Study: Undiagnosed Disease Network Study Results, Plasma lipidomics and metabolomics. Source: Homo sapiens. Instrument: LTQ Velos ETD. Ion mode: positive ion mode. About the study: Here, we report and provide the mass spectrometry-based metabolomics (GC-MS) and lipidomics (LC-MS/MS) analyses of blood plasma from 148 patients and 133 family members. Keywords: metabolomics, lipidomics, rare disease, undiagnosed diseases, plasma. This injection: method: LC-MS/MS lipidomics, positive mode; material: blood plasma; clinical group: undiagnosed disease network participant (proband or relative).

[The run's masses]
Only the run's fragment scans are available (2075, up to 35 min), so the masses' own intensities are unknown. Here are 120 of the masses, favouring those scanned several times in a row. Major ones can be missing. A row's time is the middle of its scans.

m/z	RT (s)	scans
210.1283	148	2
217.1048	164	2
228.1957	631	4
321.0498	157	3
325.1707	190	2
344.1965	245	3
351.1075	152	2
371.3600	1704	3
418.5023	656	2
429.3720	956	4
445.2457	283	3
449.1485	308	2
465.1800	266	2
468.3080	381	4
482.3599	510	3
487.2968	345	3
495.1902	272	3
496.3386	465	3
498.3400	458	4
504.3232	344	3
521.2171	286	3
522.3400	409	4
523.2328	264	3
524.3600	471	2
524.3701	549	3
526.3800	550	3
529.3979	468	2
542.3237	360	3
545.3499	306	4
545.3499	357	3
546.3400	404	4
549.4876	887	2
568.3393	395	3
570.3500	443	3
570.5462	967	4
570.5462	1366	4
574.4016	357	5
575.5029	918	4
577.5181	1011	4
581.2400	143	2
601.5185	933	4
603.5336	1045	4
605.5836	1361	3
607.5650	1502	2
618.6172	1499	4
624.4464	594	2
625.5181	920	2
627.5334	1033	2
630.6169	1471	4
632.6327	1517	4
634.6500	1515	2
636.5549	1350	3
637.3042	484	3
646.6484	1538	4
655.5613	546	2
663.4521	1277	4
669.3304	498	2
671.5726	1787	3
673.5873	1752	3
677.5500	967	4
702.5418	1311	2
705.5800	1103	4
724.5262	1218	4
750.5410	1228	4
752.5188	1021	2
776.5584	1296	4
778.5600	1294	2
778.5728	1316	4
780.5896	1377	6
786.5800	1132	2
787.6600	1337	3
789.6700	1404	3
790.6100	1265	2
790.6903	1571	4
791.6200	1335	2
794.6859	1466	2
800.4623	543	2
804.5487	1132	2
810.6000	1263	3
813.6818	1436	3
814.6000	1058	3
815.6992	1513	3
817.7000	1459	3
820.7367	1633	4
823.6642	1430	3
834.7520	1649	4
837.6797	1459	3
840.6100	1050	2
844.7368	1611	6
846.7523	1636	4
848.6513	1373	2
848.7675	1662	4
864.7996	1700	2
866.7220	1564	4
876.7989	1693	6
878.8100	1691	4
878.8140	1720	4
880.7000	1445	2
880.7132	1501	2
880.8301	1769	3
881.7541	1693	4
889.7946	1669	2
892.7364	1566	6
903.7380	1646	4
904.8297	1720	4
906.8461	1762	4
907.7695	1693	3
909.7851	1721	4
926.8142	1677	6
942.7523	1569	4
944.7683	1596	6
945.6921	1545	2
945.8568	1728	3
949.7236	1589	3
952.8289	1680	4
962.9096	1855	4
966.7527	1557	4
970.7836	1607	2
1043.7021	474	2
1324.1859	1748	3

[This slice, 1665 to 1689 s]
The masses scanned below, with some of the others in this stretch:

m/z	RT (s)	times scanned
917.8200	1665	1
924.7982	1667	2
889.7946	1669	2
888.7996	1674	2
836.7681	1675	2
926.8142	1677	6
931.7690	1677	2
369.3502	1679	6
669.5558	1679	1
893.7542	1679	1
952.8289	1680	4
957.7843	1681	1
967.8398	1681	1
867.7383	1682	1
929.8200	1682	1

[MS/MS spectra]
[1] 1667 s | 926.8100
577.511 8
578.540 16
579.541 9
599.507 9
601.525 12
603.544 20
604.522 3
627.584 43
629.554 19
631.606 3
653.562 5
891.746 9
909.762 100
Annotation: The ion is C59H108NO6+. A better scan would help confirm this.

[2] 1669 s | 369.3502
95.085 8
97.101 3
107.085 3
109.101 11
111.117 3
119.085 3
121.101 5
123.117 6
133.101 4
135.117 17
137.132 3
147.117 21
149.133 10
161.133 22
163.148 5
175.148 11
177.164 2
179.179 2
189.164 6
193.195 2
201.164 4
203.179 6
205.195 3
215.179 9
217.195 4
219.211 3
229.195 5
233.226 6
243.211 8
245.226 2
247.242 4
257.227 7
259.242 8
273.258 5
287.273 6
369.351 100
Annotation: The ion is C27H45+. Likely class: Steroids and steroid derivatives.
Peak assignments: 95.085 C7H11+; 97.101 C7H13+; 107.085 C8H11+; 109.101 C8H13+; 111.117 C8H15+; 119.085 C9H11+; 121.101 C9H13+; 123.117 C9H15+; 133.101 C10H13+; 135.117 C10H15+; 137.132 C10H17+; 147.117 C11H15+; 149.133 C11H17+; 161.133 C12H17+; 163.148 C12H19+; 175.148 C13H19+; 177.164 C13H21+; 179.179 C13H23+; 189.164 C14H21+; 193.195 C14H25+; 201.164 C15H21+; 203.179 C15H23+; 205.195 C15H25+; 215.179 C16H23+; 217.195 C16H25+; 219.211 C16H27+; 229.195 C17H25+; 233.226 C17H29+; 243.211 C18H27+; 245.226 C18H29+; 247.242 C18H31+; 257.227 C19H29+; 259.242 C19H31+; 273.258 C20H33+ (loss of C7H12); 287.273 C21H35+ (loss of C6H10); 369.351 C27H45+ (precursor)

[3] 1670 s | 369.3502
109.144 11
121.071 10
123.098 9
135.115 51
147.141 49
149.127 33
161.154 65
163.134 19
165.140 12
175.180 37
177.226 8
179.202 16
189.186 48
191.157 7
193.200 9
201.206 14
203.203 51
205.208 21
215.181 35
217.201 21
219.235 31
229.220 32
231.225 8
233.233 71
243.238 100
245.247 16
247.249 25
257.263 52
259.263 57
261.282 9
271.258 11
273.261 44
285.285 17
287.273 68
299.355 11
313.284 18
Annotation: The ion is C27H45+. A better scan would help confirm this. Some main peaks are unassigned, so the spectrum may be mixed.

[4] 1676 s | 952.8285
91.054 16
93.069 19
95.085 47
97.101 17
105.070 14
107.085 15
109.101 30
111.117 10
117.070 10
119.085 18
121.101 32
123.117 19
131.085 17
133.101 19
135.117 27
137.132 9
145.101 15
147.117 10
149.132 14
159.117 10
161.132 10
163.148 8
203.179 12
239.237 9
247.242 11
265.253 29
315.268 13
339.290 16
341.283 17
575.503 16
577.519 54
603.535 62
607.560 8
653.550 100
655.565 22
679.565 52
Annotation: triacylglycerol; TG 58:6; C61H106O6; [M+NH4]+. Only the total of carbons and double bonds is known.
Peak assignments: 91.054 C7H7+; 93.069 C7H9+; 95.085 C7H11+; 97.101 C7H13+; 105.070 C8H9+; 107.085 C8H11+; 109.101 C8H13+; 111.117 C8H15+; 117.070 C9H9+; 119.085 C9H11+; 121.101 C9H13+; 123.117 C9H15+; 131.085 C10H11+; 133.101 C10H13+; 135.117 C10H15+; 137.132 C10H17+; 145.101 C11H13+; 147.117 C11H15+; 149.132 C11H17+; 159.117 C12H15+; 161.132 C12H17+; 163.148 C12H19+; 203.179 C15H23+; 239.237 C16H31O+; 247.242 C18H31+; 265.253 C18H33O+; 315.268 C22H35O+; 339.290 C21H39O3+; 341.283 C24H37O+; 575.503 C37H67O4+; 577.519 C37H69O4+; 603.535 C39H71O4+; 653.550 C43H73O4+; 655.565 C43H75O4+; 679.565 C45H75O4+

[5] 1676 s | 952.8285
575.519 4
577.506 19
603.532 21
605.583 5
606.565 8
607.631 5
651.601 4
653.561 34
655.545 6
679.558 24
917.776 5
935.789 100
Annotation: Tentative composition C61H110NO6+.

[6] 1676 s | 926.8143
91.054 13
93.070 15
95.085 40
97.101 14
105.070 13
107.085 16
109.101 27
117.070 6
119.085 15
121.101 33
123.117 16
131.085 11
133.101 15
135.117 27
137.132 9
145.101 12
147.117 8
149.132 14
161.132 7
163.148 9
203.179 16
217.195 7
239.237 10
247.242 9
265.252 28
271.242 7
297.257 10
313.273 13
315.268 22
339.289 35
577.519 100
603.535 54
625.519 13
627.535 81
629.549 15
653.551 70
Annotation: triacylglycerol; TG 56:5; C59H104O6; [M+NH4]+.
Peak assignments: 91.054 C7H7+; 93.070 C7H9+; 95.085 C7H11+; 97.101 C7H13+; 105.070 C8H9+; 107.085 C8H11+; 109.101 C8H13+; 117.070 C9H9+; 119.085 C9H11+; 121.101 C9H13+; 123.117 C9H15+; 131.085 C10H11+; 133.101 C10H13+; 135.117 C10H15+; 137.132 C10H17+; 145.101 C11H13+; 147.117 C11H15+; 149.132 C11H17+; 161.132 C12H17+; 163.148 C12H19+; 203.179 C15H23+; 217.195 C16H25+; 239.237 C16H31O+; 247.242 C18H31+; 265.252 C18H33O+; 271.242 C20H31+; 297.257 C22H33+; 313.273 C19H37O3+; 315.268 C22H35O+; 339.289 C21H39O3+; 577.519 C37H69O4+; 603.535 C39H71O4+; 625.519 C41H69O4+; 627.535 C41H71O4+; 629.549 C41H73O4+; 653.551 C43H73O4+

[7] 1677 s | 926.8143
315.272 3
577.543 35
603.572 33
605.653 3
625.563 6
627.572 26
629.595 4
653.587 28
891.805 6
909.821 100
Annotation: Tentative composition C59H108NO6+. A better scan would help confirm this.
Peak assignments: 603.572 C40H75O3+; 627.572 C42H75O3+; 653.587 C44H77O3+

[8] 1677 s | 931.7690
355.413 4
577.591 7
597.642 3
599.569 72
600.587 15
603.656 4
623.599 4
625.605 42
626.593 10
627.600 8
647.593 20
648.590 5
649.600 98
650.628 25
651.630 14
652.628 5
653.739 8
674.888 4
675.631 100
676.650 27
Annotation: Elutes with scan 6, and together they fit one molecule, C59H104O6, as [M+NH4]+ there and [M+Na]+ here. The ion is then C59H104NaO6+.

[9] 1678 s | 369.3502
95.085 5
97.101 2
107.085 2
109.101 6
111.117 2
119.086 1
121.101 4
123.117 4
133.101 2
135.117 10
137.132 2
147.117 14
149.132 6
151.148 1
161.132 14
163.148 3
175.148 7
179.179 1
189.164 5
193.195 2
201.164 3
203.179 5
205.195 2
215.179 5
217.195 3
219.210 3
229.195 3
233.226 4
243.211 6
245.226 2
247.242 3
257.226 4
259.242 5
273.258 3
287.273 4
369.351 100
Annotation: The ion is C27H45+. Likely class: Steroids and steroid derivatives.
Peak assignments: 95.085 C7H11+; 97.101 C7H13+; 107.085 C8H11+; 109.101 C8H13+; 111.117 C8H15+; 119.086 C9H11+; 121.101 C9H13+; 123.117 C9H15+; 133.101 C10H13+; 135.117 C10H15+; 137.132 C10H17+; 147.117 C11H15+; 149.132 C11H17+; 151.148 C11H19+; 161.132 C12H17+; 163.148 C12H19+; 175.148 C13H19+; 179.179 C13H23+; 189.164 C14H21+; 193.195 C14H25+; 201.164 C15H21+; 203.179 C15H23+; 205.195 C15H25+; 215.179 C16H23+; 217.195 C16H25+; 219.210 C16H27+; 229.195 C17H25+; 233.226 C17H29+; 243.211 C18H27+; 245.226 C18H29+; 247.242 C18H31+; 257.226 C19H29+; 259.242 C19H31+; 273.258 C20H33+ (loss of C7H12); 287.273 C21H35+ (loss of C6H10); 369.351 C27H45+ (precursor)

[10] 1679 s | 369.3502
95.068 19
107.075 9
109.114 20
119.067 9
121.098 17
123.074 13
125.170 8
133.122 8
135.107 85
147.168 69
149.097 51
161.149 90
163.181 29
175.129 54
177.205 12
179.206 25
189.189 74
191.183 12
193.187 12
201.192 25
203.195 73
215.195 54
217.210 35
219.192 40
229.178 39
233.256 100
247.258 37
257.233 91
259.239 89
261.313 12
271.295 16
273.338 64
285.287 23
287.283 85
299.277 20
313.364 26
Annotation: The ion is C27H45+. A better scan would help confirm this. Some main peaks are unassigned, so the spectrum may be mixed.

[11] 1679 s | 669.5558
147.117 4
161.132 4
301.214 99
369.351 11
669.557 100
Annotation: A weak lead: CE 18:3, C45H74O2, [M+Na]+.
Peak assignments: 301.214 C18H30NaO2+; 369.351 C27H45+; 669.557 C45H74NaO2+ (precursor)

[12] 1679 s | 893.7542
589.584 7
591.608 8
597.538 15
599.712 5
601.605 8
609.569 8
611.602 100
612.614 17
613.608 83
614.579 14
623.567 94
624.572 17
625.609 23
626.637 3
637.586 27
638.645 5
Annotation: Tentative composition C56H102NaO6+. A better scan would help confirm this.

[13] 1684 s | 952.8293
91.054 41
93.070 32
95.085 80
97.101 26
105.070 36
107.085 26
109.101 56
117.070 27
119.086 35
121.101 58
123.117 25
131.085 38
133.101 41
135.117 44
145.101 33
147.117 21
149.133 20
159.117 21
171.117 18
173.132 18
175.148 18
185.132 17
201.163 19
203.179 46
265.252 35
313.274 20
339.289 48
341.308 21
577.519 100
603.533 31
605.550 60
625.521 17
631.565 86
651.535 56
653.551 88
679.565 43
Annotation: The ion is C61H110NO6+. Likely class: Glycerolipids.
Peak assignments: 91.054 C7H7+; 93.070 C7H9+; 95.085 C7H11+; 97.101 C7H13+; 105.070 C8H9+; 107.085 C8H11+; 109.101 C8H13+; 117.070 C9H9+; 119.086 C9H11+; 121.101 C9H13+; 123.117 C9H15+; 131.085 C10H11+; 133.101 C10H13+; 135.117 C10H15+; 145.101 C11H13+; 147.117 C11H15+; 149.133 C11H17+; 159.117 C12H15+; 171.117 C13H15+; 173.132 C13H17+; 175.148 C13H19+; 185.132 C14H17+; 201.163 C15H21+; 203.179 C15H23+; 265.252 C18H33O+; 313.274 C19H37O3+; 339.289 C21H39O3+; 341.308 C24H39N+•; 577.519 C37H69O4+; 603.533 C39H71O4+; 605.550 C39H73O4+; 625.521 C41H69O4+; 631.565 C41H75O4+; 651.535 C43H71O4+; 653.551 C43H73O4+; 679.565 C45H75O4+

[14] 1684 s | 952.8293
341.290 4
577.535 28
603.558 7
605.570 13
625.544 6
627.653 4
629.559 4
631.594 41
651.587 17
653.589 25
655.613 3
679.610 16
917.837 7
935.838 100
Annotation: The ion is C61H110NO6+.

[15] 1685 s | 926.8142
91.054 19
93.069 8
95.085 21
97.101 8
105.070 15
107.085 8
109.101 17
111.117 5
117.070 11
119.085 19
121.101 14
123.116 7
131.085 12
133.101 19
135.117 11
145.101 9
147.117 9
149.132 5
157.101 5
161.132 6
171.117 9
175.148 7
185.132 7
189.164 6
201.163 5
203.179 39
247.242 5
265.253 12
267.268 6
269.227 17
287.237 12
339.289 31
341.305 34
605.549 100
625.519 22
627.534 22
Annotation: Lipid: TG 56:5 (C59H104O6, [M+NH4]+).
Peak assignments: 91.054 C7H7+; 93.069 C7H9+; 95.085 C7H11+; 97.101 C7H13+; 105.070 C8H9+; 107.085 C8H11+; 109.101 C8H13+; 111.117 C8H15+; 117.070 C9H9+; 119.085 C9H11+; 121.101 C9H13+; 123.116 C9H15+; 131.085 C10H11+; 133.101 C10H13+; 135.117 C10H15+; 145.101 C11H13+; 147.117 C11H15+; 149.132 C11H17+; 157.101 C12H13+; 161.132 C12H17+; 171.117 C13H15+; 175.148 C13H19+; 185.132 C14H17+; 189.164 C14H21+; 201.163 C15H21+; 203.179 C15H23+; 247.242 C18H31+; 265.253 C18H33O+; 267.268 C18H35O+; 269.227 C20H29+; 287.237 C20H31O+; 339.289 C21H39O3+; 341.305 C21H41O3+; 605.549 C39H73O4+; 625.519 C41H69O4+; 627.534 C41H71O4+

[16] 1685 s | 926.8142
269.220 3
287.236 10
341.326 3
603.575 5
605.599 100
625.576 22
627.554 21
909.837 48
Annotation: Tentative composition C59H108NO6+.

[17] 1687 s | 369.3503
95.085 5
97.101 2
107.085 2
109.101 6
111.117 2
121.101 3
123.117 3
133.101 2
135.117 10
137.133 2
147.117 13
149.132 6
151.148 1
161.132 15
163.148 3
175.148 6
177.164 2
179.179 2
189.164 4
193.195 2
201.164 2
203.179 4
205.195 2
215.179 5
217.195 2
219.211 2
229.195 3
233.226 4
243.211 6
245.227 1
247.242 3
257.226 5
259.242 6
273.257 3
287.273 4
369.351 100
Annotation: The ion is C27H45+. Likely class: Steroids and steroid derivatives.
Peak assignments: 95.085 C7H11+; 97.101 C7H13+; 107.085 C8H11+; 109.101 C8H13+; 111.117 C8H15+; 121.101 C9H13+; 123.117 C9H15+; 133.101 C10H13+; 135.117 C10H15+; 137.133 C10H17+; 147.117 C11H15+; 149.132 C11H17+; 151.148 C11H19+; 161.132 C12H17+; 163.148 C12H19+; 175.148 C13H19+; 177.164 C13H21+; 179.179 C13H23+; 189.164 C14H21+; 193.195 C14H25+; 201.164 C15H21+; 203.179 C15H23+; 205.195 C15H25+; 215.179 C16H23+; 217.195 C16H25+; 219.211 C16H27+; 229.195 C17H25+; 233.226 C17H29+; 243.211 C18H27+; 245.227 C18H29+; 247.242 C18H31+; 257.226 C19H29+; 259.242 C19H31+; 273.257 C20H33+ (loss of C7H12); 287.273 C21H35+ (loss of C6H10); 369.351 C27H45+ (precursor)

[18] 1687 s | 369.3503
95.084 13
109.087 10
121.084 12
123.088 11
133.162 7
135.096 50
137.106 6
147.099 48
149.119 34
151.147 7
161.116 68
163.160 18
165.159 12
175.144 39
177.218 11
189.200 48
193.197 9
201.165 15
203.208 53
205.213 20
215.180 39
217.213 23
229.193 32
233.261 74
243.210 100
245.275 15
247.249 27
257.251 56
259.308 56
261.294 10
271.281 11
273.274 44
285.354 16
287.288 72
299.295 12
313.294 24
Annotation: Tentative composition C27H45+. Some main peaks are unassigned, so the spectrum may be mixed.

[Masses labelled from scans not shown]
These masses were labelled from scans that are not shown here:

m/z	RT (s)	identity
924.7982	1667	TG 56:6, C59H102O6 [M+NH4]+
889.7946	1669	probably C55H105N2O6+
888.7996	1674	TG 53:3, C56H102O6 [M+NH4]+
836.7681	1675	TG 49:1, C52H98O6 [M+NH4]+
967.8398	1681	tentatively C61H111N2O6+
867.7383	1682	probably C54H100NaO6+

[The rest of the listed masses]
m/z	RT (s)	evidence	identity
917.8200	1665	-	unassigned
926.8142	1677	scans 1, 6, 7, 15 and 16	TG 56:5, C59H104O6 [M+NH4]+
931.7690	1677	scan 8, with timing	probably [M+Na]+ of the molecule that gives 926.8142 (TG 56:5)
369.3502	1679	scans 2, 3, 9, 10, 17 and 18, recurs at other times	C27H45+ (perhaps background, or a peak's tail)
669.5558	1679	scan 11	tentatively CE 18:3, C45H74O2 [M+Na]+
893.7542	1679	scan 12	tentatively C56H102NaO6+
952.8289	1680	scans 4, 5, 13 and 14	TG 58:6, C61H106O6 [M+NH4]+
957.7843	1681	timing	probably [M+Na]+ of the molecule that gives 952.8289 (TG 58:6)
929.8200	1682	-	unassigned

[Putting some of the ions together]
- At 1677 s, 2 masses probably come from one molecule, TG 56:5 (C59H104O6): 926.8142 [M+NH4]+ and 931.7690 [M+Na]+.
- At 1680 s, 2 masses probably come from one molecule, TG 58:6 (C61H106O6): 952.8289 [M+NH4]+ and 957.7843 [M+Na]+.